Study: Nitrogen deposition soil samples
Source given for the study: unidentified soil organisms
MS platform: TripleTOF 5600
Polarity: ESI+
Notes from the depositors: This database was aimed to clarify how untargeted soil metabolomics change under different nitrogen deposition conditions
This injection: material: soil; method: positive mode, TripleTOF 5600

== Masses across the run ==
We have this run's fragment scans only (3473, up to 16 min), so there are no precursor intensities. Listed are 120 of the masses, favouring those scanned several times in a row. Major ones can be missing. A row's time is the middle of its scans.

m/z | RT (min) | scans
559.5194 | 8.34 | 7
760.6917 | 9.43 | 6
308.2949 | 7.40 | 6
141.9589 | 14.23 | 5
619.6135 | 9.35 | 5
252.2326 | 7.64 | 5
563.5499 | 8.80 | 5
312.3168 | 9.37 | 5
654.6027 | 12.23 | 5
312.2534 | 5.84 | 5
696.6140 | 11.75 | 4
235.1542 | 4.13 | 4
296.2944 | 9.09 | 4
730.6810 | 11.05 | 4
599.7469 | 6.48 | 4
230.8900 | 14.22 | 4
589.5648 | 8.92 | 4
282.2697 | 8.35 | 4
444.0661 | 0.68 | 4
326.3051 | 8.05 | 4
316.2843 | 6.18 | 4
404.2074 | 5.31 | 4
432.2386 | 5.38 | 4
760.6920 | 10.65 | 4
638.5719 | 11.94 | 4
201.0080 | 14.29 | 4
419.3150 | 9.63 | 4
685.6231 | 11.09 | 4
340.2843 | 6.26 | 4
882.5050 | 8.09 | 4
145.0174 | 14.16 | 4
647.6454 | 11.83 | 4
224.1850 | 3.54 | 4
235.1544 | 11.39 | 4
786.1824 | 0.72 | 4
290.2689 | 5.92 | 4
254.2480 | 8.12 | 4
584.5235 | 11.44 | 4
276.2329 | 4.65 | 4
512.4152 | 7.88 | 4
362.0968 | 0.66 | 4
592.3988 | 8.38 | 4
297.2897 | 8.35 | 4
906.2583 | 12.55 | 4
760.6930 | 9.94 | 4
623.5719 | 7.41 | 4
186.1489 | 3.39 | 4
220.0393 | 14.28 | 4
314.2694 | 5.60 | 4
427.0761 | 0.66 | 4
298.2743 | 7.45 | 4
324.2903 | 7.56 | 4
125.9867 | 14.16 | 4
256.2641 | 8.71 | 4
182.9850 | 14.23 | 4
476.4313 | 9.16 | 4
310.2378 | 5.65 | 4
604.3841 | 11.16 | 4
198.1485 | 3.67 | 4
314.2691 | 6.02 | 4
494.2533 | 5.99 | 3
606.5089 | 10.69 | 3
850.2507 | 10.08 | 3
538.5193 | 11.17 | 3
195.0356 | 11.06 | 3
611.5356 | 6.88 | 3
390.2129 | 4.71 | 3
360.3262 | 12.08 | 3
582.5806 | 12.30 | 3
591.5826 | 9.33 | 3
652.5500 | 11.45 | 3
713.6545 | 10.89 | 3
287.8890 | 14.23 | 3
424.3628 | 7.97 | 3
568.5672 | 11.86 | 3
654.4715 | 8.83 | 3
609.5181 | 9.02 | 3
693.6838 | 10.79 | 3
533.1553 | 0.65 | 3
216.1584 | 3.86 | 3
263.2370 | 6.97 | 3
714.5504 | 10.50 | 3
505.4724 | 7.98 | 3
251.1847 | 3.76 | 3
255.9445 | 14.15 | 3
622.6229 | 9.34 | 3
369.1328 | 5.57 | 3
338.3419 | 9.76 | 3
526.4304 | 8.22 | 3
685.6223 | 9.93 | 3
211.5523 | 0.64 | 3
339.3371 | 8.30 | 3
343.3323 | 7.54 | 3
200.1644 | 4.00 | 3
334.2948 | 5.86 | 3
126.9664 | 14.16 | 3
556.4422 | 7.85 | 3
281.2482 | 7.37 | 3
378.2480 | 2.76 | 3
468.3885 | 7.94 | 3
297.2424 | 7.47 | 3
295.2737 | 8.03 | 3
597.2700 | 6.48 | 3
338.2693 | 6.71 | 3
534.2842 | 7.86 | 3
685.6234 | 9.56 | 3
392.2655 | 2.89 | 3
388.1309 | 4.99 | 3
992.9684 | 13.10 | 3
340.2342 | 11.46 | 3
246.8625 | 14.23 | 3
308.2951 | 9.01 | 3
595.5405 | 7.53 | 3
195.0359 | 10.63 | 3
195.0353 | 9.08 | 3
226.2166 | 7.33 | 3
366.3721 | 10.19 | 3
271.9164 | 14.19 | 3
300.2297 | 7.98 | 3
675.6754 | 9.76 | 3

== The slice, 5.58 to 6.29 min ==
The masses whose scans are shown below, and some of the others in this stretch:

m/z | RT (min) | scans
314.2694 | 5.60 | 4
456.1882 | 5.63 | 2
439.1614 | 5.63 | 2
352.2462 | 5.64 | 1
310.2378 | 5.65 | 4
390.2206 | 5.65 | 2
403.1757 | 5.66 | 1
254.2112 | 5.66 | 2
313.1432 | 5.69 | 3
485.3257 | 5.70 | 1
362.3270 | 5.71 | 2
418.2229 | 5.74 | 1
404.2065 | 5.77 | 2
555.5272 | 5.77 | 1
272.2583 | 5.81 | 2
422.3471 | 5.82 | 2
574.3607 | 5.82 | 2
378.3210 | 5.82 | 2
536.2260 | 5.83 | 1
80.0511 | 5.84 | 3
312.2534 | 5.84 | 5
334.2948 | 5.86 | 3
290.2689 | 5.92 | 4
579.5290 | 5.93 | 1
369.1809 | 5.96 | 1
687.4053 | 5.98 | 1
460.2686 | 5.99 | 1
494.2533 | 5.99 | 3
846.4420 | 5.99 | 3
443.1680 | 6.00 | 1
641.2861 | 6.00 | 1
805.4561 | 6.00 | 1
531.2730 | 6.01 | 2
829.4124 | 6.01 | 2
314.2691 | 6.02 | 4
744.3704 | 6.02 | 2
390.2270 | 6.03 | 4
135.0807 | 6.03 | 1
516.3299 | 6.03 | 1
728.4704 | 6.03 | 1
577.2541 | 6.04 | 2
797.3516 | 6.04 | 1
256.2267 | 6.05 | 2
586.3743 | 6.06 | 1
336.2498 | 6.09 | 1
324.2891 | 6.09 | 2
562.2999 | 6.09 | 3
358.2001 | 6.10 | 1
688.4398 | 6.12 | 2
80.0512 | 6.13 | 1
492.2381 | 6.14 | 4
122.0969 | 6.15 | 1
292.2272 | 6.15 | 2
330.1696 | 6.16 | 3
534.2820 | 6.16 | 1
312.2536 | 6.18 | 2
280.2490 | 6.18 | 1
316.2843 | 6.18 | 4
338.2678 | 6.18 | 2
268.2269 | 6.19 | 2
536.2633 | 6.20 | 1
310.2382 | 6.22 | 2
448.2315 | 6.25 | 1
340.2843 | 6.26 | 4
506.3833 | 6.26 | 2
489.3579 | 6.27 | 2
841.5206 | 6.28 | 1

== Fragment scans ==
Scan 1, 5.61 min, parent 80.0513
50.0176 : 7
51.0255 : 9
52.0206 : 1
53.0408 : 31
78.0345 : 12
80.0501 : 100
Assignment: The ion is C5H6N+.

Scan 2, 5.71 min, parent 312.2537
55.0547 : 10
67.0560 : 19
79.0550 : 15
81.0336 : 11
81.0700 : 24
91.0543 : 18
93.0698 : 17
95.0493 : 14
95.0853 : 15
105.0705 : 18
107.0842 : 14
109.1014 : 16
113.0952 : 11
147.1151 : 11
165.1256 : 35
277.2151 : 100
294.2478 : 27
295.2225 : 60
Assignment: Likely formula C18H30O3 ([M+NH4]+, ion C18H34NO3+).
Peaks: 277.2151 C18H29O2+ (loss of H2O + NH3); 113.0952 C7H13O+ (loss of C11H21NO2); 109.1014 C8H13+; 105.0705 C8H9+; 95.0853 C7H11+; 95.0493 C6H7O+; 93.0698 C7H9+; 91.0543 C7H7+; 81.0700 C6H9+; 81.0336 C5H5O+; 79.0550 C6H7+; 55.0547 C4H7+
Structure candidates for C18H30O3 [M+NH4]+, most likely first: 8-(5-hexylfuran-2-yl)octanoic acid, CCCCCCc1ccc(CCCCCCCC(=O)O)o1: 0.42; 5-pentyl-2-furannonanoic acid, CCCCCc1ccc(CCCCCCCCC(=O)O)o1: 0.04; other: 0.54

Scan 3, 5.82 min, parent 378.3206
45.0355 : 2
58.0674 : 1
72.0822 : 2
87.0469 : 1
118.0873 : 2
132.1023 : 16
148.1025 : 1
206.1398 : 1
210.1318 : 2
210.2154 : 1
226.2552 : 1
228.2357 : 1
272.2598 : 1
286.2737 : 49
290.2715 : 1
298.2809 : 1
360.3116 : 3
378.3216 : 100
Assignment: The ion is C20H44NO5+.
Peaks: 378.3216 C20H44NO5+ (precursor); 360.3116 C20H42NO4+ (loss of H2O); 286.2737 C17H36NO2+ (loss of C3H8O3); 132.1023 C6H14NO2+
Structure candidates for C20H44NO5 [M]+, most likely first: CCCCCCCCCCCC[N+](CCO)(CC(O)CO)CC(O)CO (in silico): 0.20; other: 0.80

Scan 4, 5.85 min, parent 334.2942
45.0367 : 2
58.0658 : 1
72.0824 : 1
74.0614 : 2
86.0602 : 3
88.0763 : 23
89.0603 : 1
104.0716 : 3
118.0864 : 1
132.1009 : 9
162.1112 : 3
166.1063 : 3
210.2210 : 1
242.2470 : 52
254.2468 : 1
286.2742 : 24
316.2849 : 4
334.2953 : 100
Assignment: Likely formula C18H39NO4 ([M+H]+, ion C18H40NO4+). Class: Organonitrogen compounds.
Peaks: 334.2953 C18H40NO4+ (precursor); 316.2849 C18H38NO3+ (loss of H2O); 286.2742 C17H36NO2+ (loss of CH4O2); 242.2470 C15H32NO+ (loss of C3H8O3); 166.1063 C6H16NO4+ (loss of C12H24); 132.1009 C6H14NO2+; 104.0716 C4H10NO2+; 88.0763 C4H10NO+; 86.0602 C4H8NO+
Structure candidates for C18H39NO4 [M+H]+, most likely first: CCCCCCCCCCCC[N+]([O-])(CCO)CCOCCO (in silico): 0.12; 3-[2,3-dihydroxypropyl(dodecyl)amino]propane-1,2-diol, CCCCCCCCCCCCN(CC(O)CO)CC(O)CO: 0.11; other: 0.77

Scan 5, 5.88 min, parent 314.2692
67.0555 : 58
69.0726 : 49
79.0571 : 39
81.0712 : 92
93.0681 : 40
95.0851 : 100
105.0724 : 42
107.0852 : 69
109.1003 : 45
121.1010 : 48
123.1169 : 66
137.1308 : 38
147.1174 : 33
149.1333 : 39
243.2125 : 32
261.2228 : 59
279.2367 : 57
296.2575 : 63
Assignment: The ion is C18H36NO3+.
Peaks: 296.2575 C18H34NO2+ (loss of H2O); 261.2228 C18H29O+ (loss of 2 H2O + NH3); 243.2125 C18H27+; 149.1333 C11H17+; 147.1174 C11H15+; 123.1169 C9H15+ (loss of C9H21NO3); 121.1010 C9H13+; 109.1003 C8H13+; 107.0852 C8H11+; 95.0851 C7H11+

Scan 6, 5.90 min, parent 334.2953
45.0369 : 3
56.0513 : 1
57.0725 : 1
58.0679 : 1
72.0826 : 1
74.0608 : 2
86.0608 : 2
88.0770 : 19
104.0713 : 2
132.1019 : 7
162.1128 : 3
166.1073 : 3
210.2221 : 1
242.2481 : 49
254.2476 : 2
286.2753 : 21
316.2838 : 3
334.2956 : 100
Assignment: Likely formula C18H39NO4 ([M+H]+, ion C18H40NO4+). Class: Organonitrogen compounds.
Peaks: 334.2956 C18H40NO4+ (precursor); 316.2838 C18H38NO3+ (loss of H2O); 286.2753 C17H36NO2+ (loss of CH4O2); 242.2481 C15H32NO+ (loss of C3H8O3); 166.1073 C6H16NO4+ (loss of C12H24); 162.1128 C7H16NO3+ (loss of C11H24O); 132.1019 C6H14NO2+; 104.0713 C4H10NO2+
Structure candidates for C18H39NO4 [M+H]+, most likely first: CCCCCCCCCCCC[N+]([O-])(CCO)CCOCCO (in silico): 0.12; 3-[2,3-dihydroxypropyl(dodecyl)amino]propane-1,2-diol, CCCCCCCCCCCCN(CC(O)CO)CC(O)CO: 0.11; other: 0.77

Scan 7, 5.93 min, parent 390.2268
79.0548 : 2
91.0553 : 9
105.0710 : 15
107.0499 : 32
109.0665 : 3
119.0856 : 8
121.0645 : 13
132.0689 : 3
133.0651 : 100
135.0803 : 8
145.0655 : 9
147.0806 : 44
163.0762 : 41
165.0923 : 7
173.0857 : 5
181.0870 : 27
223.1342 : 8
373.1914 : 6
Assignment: The ion is C22H32NO5+.
Peaks: 223.1342 C13H19O3+ (loss of C9H13NO2); 181.0870 C10H13O3+; 165.0923 C10H13O2+; 163.0762 C10H11O2+; 147.0806 C10H11O+; 145.0655 C10H9O+; 135.0803 C9H11O+; 133.0651 C9H9O+; 121.0645 C8H9O+; 119.0856 C9H11+; 107.0499 C7H7O+; 105.0710 C8H9+; 91.0553 C7H7+

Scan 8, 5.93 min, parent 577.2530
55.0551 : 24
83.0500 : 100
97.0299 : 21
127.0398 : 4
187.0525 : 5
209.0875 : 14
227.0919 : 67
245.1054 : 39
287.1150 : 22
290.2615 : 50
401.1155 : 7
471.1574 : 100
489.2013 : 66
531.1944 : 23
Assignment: Formula only (level 4): C33H34F2N2O5, [M+H]+.
Peaks: 531.1944 C32H29F2O5+ (loss of CH6N2); 489.2013 C29H27F2N2O3+ (loss of C4H8O2); 471.1574 C29H24FO5+ (loss of C4H11FN2); 401.1155 C23H17N2O5+ (loss of C10H18F2); 227.0919 C11H15O5+; 209.0875 C11H11F2N2+; 97.0299 C2H6FO3+; 83.0500 C5H7O+; 55.0551 C4H7+

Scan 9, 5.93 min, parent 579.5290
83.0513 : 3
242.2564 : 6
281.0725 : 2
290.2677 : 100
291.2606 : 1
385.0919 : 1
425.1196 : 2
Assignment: Likely formula C16H35NO3 ([2M+H]+, ion C32H71N2O6+). This ion alone may not settle the call.
Peaks: 290.2677 C16H36NO3+

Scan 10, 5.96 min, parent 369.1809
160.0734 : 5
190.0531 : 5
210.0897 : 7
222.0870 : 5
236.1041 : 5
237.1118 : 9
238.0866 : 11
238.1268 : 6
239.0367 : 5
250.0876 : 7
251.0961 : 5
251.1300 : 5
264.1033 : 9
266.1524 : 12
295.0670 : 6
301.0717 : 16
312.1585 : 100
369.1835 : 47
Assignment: Likely formula C21H24N2O4 ([M+H]+, ion C21H25N2O4+).
Peaks: 369.1835 C21H25N2O4+ (precursor); 312.1585 C19H22NO3+ (loss of C2H3NO); 266.1524 C18H20NO+ (loss of C3H5NO3); 264.1033 C17H14NO2+ (loss of C4H11NO2); 250.0876 C16H12NO2+ (loss of C5H13NO2); 238.0866 C15H12NO2+ (loss of C6H13NO2); 237.1118 C13H17O4+ (loss of C8H8N2)

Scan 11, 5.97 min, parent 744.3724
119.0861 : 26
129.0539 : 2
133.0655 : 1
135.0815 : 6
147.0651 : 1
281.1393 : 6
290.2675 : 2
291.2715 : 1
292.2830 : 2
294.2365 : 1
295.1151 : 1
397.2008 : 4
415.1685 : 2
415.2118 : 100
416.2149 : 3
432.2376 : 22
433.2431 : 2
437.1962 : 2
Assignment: Fragments with one fitting formula: 135.0815 C9H11O+, 119.0861 C9H11+.

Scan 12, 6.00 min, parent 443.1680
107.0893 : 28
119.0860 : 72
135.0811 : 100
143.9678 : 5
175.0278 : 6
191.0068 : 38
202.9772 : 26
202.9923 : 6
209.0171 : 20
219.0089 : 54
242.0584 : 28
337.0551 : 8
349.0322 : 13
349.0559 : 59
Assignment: Fragments with one fitting formula: 135.0811 C9H11O+, 119.0860 C9H11+.

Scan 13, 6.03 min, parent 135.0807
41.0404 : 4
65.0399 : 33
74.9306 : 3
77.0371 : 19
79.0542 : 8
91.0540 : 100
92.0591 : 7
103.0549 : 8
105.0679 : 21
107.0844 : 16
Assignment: Best ion formula, uncertain: C9H11O+. May be an in-source fragment.
Peaks: 103.0549 C8H7+ (loss of CH4O); 91.0540 C7H7+ (loss of C2H4O); 79.0542 C6H7+ (loss of C3H4O)

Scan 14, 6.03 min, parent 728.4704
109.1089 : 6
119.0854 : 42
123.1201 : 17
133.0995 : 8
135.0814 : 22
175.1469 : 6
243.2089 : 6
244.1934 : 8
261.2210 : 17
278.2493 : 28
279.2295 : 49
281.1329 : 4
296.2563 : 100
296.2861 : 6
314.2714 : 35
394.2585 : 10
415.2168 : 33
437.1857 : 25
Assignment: Fragments with one fitting formula: 135.0814 C9H11O+, 119.0854 C9H11+.

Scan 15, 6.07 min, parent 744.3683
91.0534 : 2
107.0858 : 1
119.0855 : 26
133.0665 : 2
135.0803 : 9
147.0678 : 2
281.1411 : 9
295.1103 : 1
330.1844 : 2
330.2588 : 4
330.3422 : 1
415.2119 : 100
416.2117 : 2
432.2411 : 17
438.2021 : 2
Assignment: Level 4: C40H47F2N7O5 | [M+H]+.
Peaks: 135.0803 C9H11O+; 119.0855 C9H11+

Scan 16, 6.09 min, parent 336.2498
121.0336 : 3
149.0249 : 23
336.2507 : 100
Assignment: The ion is C18H35NNaO3+. This ion alone may not settle the call.

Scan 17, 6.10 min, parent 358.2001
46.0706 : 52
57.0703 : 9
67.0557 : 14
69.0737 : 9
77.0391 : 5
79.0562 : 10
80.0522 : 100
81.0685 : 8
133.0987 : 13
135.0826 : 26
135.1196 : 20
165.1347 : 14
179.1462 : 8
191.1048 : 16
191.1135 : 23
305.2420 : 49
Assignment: Best ion formula, uncertain: C21H28NO4+. A better scan would help confirm this. Much of the strong signal is not assigned to this ion.

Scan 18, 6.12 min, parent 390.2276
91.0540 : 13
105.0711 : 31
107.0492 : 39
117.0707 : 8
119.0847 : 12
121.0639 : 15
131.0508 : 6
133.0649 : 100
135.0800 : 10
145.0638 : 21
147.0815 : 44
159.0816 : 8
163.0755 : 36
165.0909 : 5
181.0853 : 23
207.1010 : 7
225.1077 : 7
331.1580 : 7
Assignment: The ion is C22H32NO5+.
Peaks: 207.1010 C12H15O3+ (loss of C10H17NO2); 181.0853 C10H13O3+; 165.0909 C10H13O2+; 163.0755 C10H11O2+; 159.0816 C11H11O+; 147.0815 C10H11O+; 145.0638 C10H9O+; 135.0800 C9H11O+; 133.0649 C9H9O+; 121.0639 C8H9O+; 119.0847 C9H11+; 117.0707 C9H9+; 107.0492 C7H7O+; 91.0540 C7H7+

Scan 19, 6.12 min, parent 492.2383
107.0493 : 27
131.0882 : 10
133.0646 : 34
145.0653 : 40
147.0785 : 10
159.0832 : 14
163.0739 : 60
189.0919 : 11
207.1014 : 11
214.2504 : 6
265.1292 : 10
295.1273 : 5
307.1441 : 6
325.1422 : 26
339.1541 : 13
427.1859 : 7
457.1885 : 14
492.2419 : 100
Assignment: Likely formula C29H30O6 ([M+NH4]+, ion C29H34NO6+). A better scan would help confirm this.
Peaks: 492.2419 C29H34NO6+ (precursor); 325.1422 C20H21O4+ (loss of C9H13NO2); 265.1292 C14H19NO4+•; 207.1014 C12H15O3+; 189.0919 C12H13O2+; 145.0653 C10H9O+; 133.0646 C9H9O+; 107.0493 C7H7O+
Structure candidates for C29H30O6 [M+NH4]+, most likely first: CC(c1ccc(OCC2CO2)cc1)(c1ccc(OCC2CO2)cc1)c1ccc(OCC2CO2)cc1: 0.11; c1cc(OCC2CO2)ccc1Cc1ccc(OCC2CO2)c(Cc2ccc(OCC3CO3)cc2)c1: 0.04; other: 0.85

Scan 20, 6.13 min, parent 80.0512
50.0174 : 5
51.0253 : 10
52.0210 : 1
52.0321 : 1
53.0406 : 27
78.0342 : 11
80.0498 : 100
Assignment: The ion is C5H6N+.

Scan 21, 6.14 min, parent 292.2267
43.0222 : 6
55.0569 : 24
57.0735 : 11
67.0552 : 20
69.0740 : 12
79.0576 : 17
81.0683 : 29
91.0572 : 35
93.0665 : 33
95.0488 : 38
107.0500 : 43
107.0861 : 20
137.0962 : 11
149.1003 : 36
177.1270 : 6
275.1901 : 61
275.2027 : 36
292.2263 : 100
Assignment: The ion is C18H30NO2+.

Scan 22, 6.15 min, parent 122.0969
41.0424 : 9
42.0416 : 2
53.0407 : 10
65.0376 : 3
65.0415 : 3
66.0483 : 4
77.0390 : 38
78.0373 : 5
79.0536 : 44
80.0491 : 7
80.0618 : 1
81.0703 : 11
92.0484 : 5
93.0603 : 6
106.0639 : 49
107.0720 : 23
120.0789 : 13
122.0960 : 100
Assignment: Likely formula C8H11N ([M+H]+, ion C8H12N+). Class: Pyridines and derivatives. A better scan would help confirm this.
Peaks: 122.0960 C8H12N+ (precursor); 107.0720 C7H9N+•; 81.0703 C6H9+ (loss of C2H3N); 80.0491 C5H6N+ (loss of C3H6); 79.0536 C6H7+ (loss of C2H5N); 77.0390 C6H5+ (loss of C2H7N); 65.0376 C5H5+ (loss of C3H7N)
Structure candidates for C8H11N [M+H]+, most likely first: 2,4,6-Trimethylpyridine, Cc1cc(C)nc(C)c1: 0.43; 2,3,6-trimethylpyridine, Cc1ccc(C)c(C)n1: 0.06; other: 0.51

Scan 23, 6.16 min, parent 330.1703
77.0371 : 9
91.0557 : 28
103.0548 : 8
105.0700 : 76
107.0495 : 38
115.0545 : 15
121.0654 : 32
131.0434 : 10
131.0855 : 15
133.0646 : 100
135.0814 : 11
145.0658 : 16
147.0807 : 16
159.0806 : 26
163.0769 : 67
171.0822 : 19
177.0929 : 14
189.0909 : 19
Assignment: [M+NH4]+ of C19H20O4; a weak lead is c1cc(OCC2CO2)ccc1Cc1ccc(OCC2CO2)cc1 or something close to it.
Peaks: 189.0909 C12H13O2+ (loss of C7H11NO2); 159.0806 C11H11O+ (loss of C8H13NO3); 147.0807 C10H11O+ (loss of C9H13NO3); 145.0658 C10H9O+ (loss of C9H15NO3); 135.0814 C9H11O+ (loss of C10H13NO3); 133.0646 C9H9O+ (loss of C10H15NO3); 131.0855 C10H11+ (loss of C9H13NO4); 121.0654 C8H9O+; 115.0545 C9H7+; 107.0495 C7H7O+; 105.0700 C8H9+; 103.0548 C8H7+
Structure candidates for C19H20O4 [M+NH4]+, most likely first: c1cc(OCC2CO2)ccc1Cc1ccc(OCC2CO2)cc1: 0.31; c1ccc(OCC2CO2)c(Cc2ccccc2OCC2CO2)c1: 0.12; c1ccc(OCC2CO2)c(Cc2ccc(OCC3CO3)cc2)c1: 0.07; other: 0.50

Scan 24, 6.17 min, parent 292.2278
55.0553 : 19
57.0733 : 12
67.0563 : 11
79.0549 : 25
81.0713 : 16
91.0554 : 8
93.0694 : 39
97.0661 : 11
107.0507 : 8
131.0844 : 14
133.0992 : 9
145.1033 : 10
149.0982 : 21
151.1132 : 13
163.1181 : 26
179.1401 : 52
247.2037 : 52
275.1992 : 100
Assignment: Best ion formula, uncertain: C18H30NO2+. A better scan would help confirm this.

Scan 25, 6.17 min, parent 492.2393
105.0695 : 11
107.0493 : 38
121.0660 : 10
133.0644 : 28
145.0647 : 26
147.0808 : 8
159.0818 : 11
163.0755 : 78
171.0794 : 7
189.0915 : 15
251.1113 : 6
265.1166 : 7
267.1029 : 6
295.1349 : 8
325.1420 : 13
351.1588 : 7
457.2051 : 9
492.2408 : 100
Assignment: Likely formula C29H30O6 ([M+NH4]+, ion C29H34NO6+).
Peaks: 492.2408 C29H34NO6+ (precursor); 351.1588 C22H23O4+ (loss of C7H11NO2); 325.1420 C20H21O4+ (loss of C9H13NO2); 267.1029 C17H15O3+; 189.0915 C12H13O2+; 171.0794 C12H11O+; 163.0755 C10H11O2+; 147.0808 C10H11O+; 145.0647 C10H9O+; 133.0644 C9H9O+; 107.0493 C7H7O+; 105.0695 C8H9+
Structure candidates for C29H30O6 [M+NH4]+, most likely first: c1ccc(OCC2CO2)c(Cc2cccc(Cc3ccccc3OCC3CO3)c2OCC2CO2)c1: 0.09; CC(c1ccc(OCC2CO2)cc1)(c1ccc(OCC2CO2)cc1)c1ccc(OCC2CO2)cc1: 0.06; c1cc(OCC2CO2)ccc1Cc1ccc(Cc2ccc(OCC3CO3)cc2)c(OCC2CO2)c1: 0.04; other: 0.81

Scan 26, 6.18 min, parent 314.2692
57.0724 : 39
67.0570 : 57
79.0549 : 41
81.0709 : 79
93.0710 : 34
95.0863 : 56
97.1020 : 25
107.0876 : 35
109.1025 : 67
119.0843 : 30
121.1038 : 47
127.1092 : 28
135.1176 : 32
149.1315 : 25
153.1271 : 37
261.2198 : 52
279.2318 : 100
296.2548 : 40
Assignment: The ion is C18H36NO3+.
Peaks: 279.2318 C18H31O2+ (loss of H2O + NH3); 261.2198 C18H29O+ (loss of 2 H2O + NH3); 153.1271 C10H17O+ (loss of C8H19NO2); 149.1315 C11H17+; 135.1176 C10H15+; 97.1020 C7H13+; 95.0863 C7H11+; 93.0710 C7H9+; 81.0709 C6H9+; 79.0549 C6H7+

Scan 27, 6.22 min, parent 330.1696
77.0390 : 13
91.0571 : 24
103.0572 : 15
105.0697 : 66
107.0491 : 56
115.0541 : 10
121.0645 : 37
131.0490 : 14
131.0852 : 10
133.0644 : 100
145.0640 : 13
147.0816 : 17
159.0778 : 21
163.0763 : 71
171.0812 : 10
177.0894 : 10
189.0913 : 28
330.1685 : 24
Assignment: [M+NH4]+ of C19H20O4; a weak lead is c1cc(OCC2CO2)ccc1Cc1ccc(OCC2CO2)cc1 or something close to it. Class: Benzene and substituted derivatives.
Peaks: 330.1685 C19H24NO4+ (precursor); 189.0913 C12H13O2+ (loss of C7H11NO2); 171.0812 C12H11O+ (loss of C7H13NO3); 163.0763 C10H11O2+ (loss of C9H13NO2); 147.0816 C10H11O+ (loss of C9H13NO3); 145.0640 C10H9O+ (loss of C9H15NO3); 133.0644 C9H9O+ (loss of C10H15NO3); 131.0852 C10H11+ (loss of C9H13NO4); 131.0490 C9H7O+ (loss of C10H17NO3); 121.0645 C8H9O+; 115.0541 C9H7+; 107.0491 C7H7O+; 105.0697 C8H9+; 77.0390 C6H5+
Structure candidates for C19H20O4 [M+NH4]+, most likely first: c1cc(OCC2CO2)ccc1Cc1ccc(OCC2CO2)cc1: 0.30; c1ccc(OCC2CO2)c(Cc2ccccc2OCC2CO2)c1: 0.12; c1ccc(OCC2CO2)c(Cc2ccc(OCC3CO3)cc2)c1: 0.07; other: 0.51

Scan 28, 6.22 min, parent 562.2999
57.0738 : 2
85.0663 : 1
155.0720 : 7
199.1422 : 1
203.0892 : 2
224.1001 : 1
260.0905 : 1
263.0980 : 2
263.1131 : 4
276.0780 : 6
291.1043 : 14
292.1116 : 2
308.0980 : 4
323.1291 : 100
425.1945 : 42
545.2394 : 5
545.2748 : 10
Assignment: Best ion formula, uncertain: C30H44NO9+. Much of the strong signal is not assigned to this ion.

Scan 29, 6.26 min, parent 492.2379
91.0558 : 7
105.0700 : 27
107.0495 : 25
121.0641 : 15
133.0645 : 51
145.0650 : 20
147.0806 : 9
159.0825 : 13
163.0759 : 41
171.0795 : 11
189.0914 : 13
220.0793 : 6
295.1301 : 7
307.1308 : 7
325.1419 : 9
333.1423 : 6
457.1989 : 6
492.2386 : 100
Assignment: Likely formula C29H30O6 ([M+NH4]+, ion C29H34NO6+).
Peaks: 492.2386 C29H34NO6+ (precursor); 457.1989 C29H29O5+ (loss of H2O + NH3); 325.1419 C20H21O4+ (loss of C9H13NO2); 189.0914 C12H13O2+; 171.0795 C12H11O+; 163.0759 C10H11O2+; 147.0806 C10H11O+; 145.0650 C10H9O+; 133.0645 C9H9O+; 121.0641 C8H9O+; 107.0495 C7H7O+; 105.0700 C8H9+
Structure candidates for C29H30O6 [M+NH4]+, most likely first: c1ccc(OCC2CO2)c(Cc2cccc(Cc3ccccc3OCC3CO3)c2OCC2CO2)c1: 0.09; CC(c1ccc(OCC2CO2)cc1)(c1ccc(OCC2CO2)cc1)c1ccc(OCC2CO2)cc1: 0.06; c1cc(OCC2CO2)ccc1Cc1ccc(Cc2ccc(OCC3CO3)cc2)c(OCC2CO2)c1: 0.04; other: 0.81

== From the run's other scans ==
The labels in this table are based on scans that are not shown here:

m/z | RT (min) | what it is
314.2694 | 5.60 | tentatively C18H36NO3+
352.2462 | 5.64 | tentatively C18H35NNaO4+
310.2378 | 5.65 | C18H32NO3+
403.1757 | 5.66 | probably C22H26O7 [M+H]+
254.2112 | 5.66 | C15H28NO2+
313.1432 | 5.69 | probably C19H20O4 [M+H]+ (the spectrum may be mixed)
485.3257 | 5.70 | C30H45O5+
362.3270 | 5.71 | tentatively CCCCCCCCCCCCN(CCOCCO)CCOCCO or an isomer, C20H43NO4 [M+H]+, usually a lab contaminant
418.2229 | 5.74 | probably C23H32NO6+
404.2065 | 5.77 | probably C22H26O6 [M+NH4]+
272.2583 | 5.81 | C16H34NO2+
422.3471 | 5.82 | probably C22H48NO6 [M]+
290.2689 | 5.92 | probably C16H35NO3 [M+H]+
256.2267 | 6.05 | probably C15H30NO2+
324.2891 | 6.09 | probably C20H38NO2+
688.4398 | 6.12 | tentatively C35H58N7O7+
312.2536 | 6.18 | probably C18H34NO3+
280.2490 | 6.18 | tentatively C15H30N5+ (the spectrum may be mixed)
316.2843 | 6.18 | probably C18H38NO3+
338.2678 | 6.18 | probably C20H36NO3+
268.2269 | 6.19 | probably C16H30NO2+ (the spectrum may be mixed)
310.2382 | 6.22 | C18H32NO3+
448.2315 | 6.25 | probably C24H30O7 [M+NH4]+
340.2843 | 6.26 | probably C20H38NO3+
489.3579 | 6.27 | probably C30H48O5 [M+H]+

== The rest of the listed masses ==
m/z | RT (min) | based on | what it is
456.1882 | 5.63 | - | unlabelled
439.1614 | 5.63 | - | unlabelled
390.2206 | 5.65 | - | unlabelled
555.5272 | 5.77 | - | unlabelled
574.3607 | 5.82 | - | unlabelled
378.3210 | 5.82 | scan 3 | C20H44NO5+
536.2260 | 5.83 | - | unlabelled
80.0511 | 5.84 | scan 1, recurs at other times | probably C5H6N+ (perhaps background, or a peak's tail)
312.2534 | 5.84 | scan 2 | probably C18H30O3 [M+NH4]+
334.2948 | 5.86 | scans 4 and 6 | probably C18H39NO4 [M+H]+
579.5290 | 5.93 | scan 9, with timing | probably [2M+H]+ of the molecule that gives 290.2689 (C16H35NO3)
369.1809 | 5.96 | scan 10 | probably C21H24N2O4 [M+H]+
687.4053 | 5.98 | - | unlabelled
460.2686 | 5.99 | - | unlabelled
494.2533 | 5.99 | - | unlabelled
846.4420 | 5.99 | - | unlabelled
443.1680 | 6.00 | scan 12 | unlabelled
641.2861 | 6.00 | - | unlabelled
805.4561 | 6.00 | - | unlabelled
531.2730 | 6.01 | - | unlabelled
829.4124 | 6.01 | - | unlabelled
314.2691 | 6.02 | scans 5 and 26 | C18H36NO3+
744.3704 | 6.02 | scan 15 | probably C40H47F2N7O5 [M+H]+
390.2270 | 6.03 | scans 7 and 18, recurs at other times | C22H32NO5+ (perhaps background, or a peak's tail)
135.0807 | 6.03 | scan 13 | tentatively C9H11O+
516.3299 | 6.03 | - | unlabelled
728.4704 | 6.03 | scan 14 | unlabelled
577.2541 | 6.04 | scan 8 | probably C33H34F2N2O5 [M+H]+
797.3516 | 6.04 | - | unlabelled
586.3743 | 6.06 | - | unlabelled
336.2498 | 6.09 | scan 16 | probably C18H35NNaO3+
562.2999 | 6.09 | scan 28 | tentatively C30H44NO9+ (the spectrum may be mixed)
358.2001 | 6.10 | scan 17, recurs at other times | tentatively C21H28NO4+ (the spectrum may be mixed) (perhaps background, or a peak's tail)
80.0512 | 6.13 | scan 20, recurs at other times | probably C5H6N+ (perhaps background, or a peak's tail)
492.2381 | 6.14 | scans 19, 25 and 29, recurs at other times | probably C29H30O6 [M+NH4]+ (perhaps background, or a peak's tail)
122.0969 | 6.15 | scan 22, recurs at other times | probably C8H11N [M+H]+ (perhaps background, or a peak's tail)
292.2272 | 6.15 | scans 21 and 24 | probably C18H30NO2+
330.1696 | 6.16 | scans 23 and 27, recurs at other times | tentatively c1cc(OCC2CO2)ccc1Cc1ccc(OCC2CO2)cc1 or an isomer, C19H20O4 [M+NH4]+, usually a lab contaminant (perhaps background, or a peak's tail)
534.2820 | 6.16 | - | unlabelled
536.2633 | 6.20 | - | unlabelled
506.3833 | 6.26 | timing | probably [M+NH4]+ of the molecule that gives 489.3579 (C30H48O5)
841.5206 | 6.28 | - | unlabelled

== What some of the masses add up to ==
- At 5.92 min, 2 masses probably come from one molecule, C16H35NO3: 290.2689 [M+H]+ and 579.5290 [2M+H]+.
- At 6.27 min, 2 masses probably come from one molecule, C30H48O5: 489.3579 [M+H]+ and 506.3833 [M+NH4]+.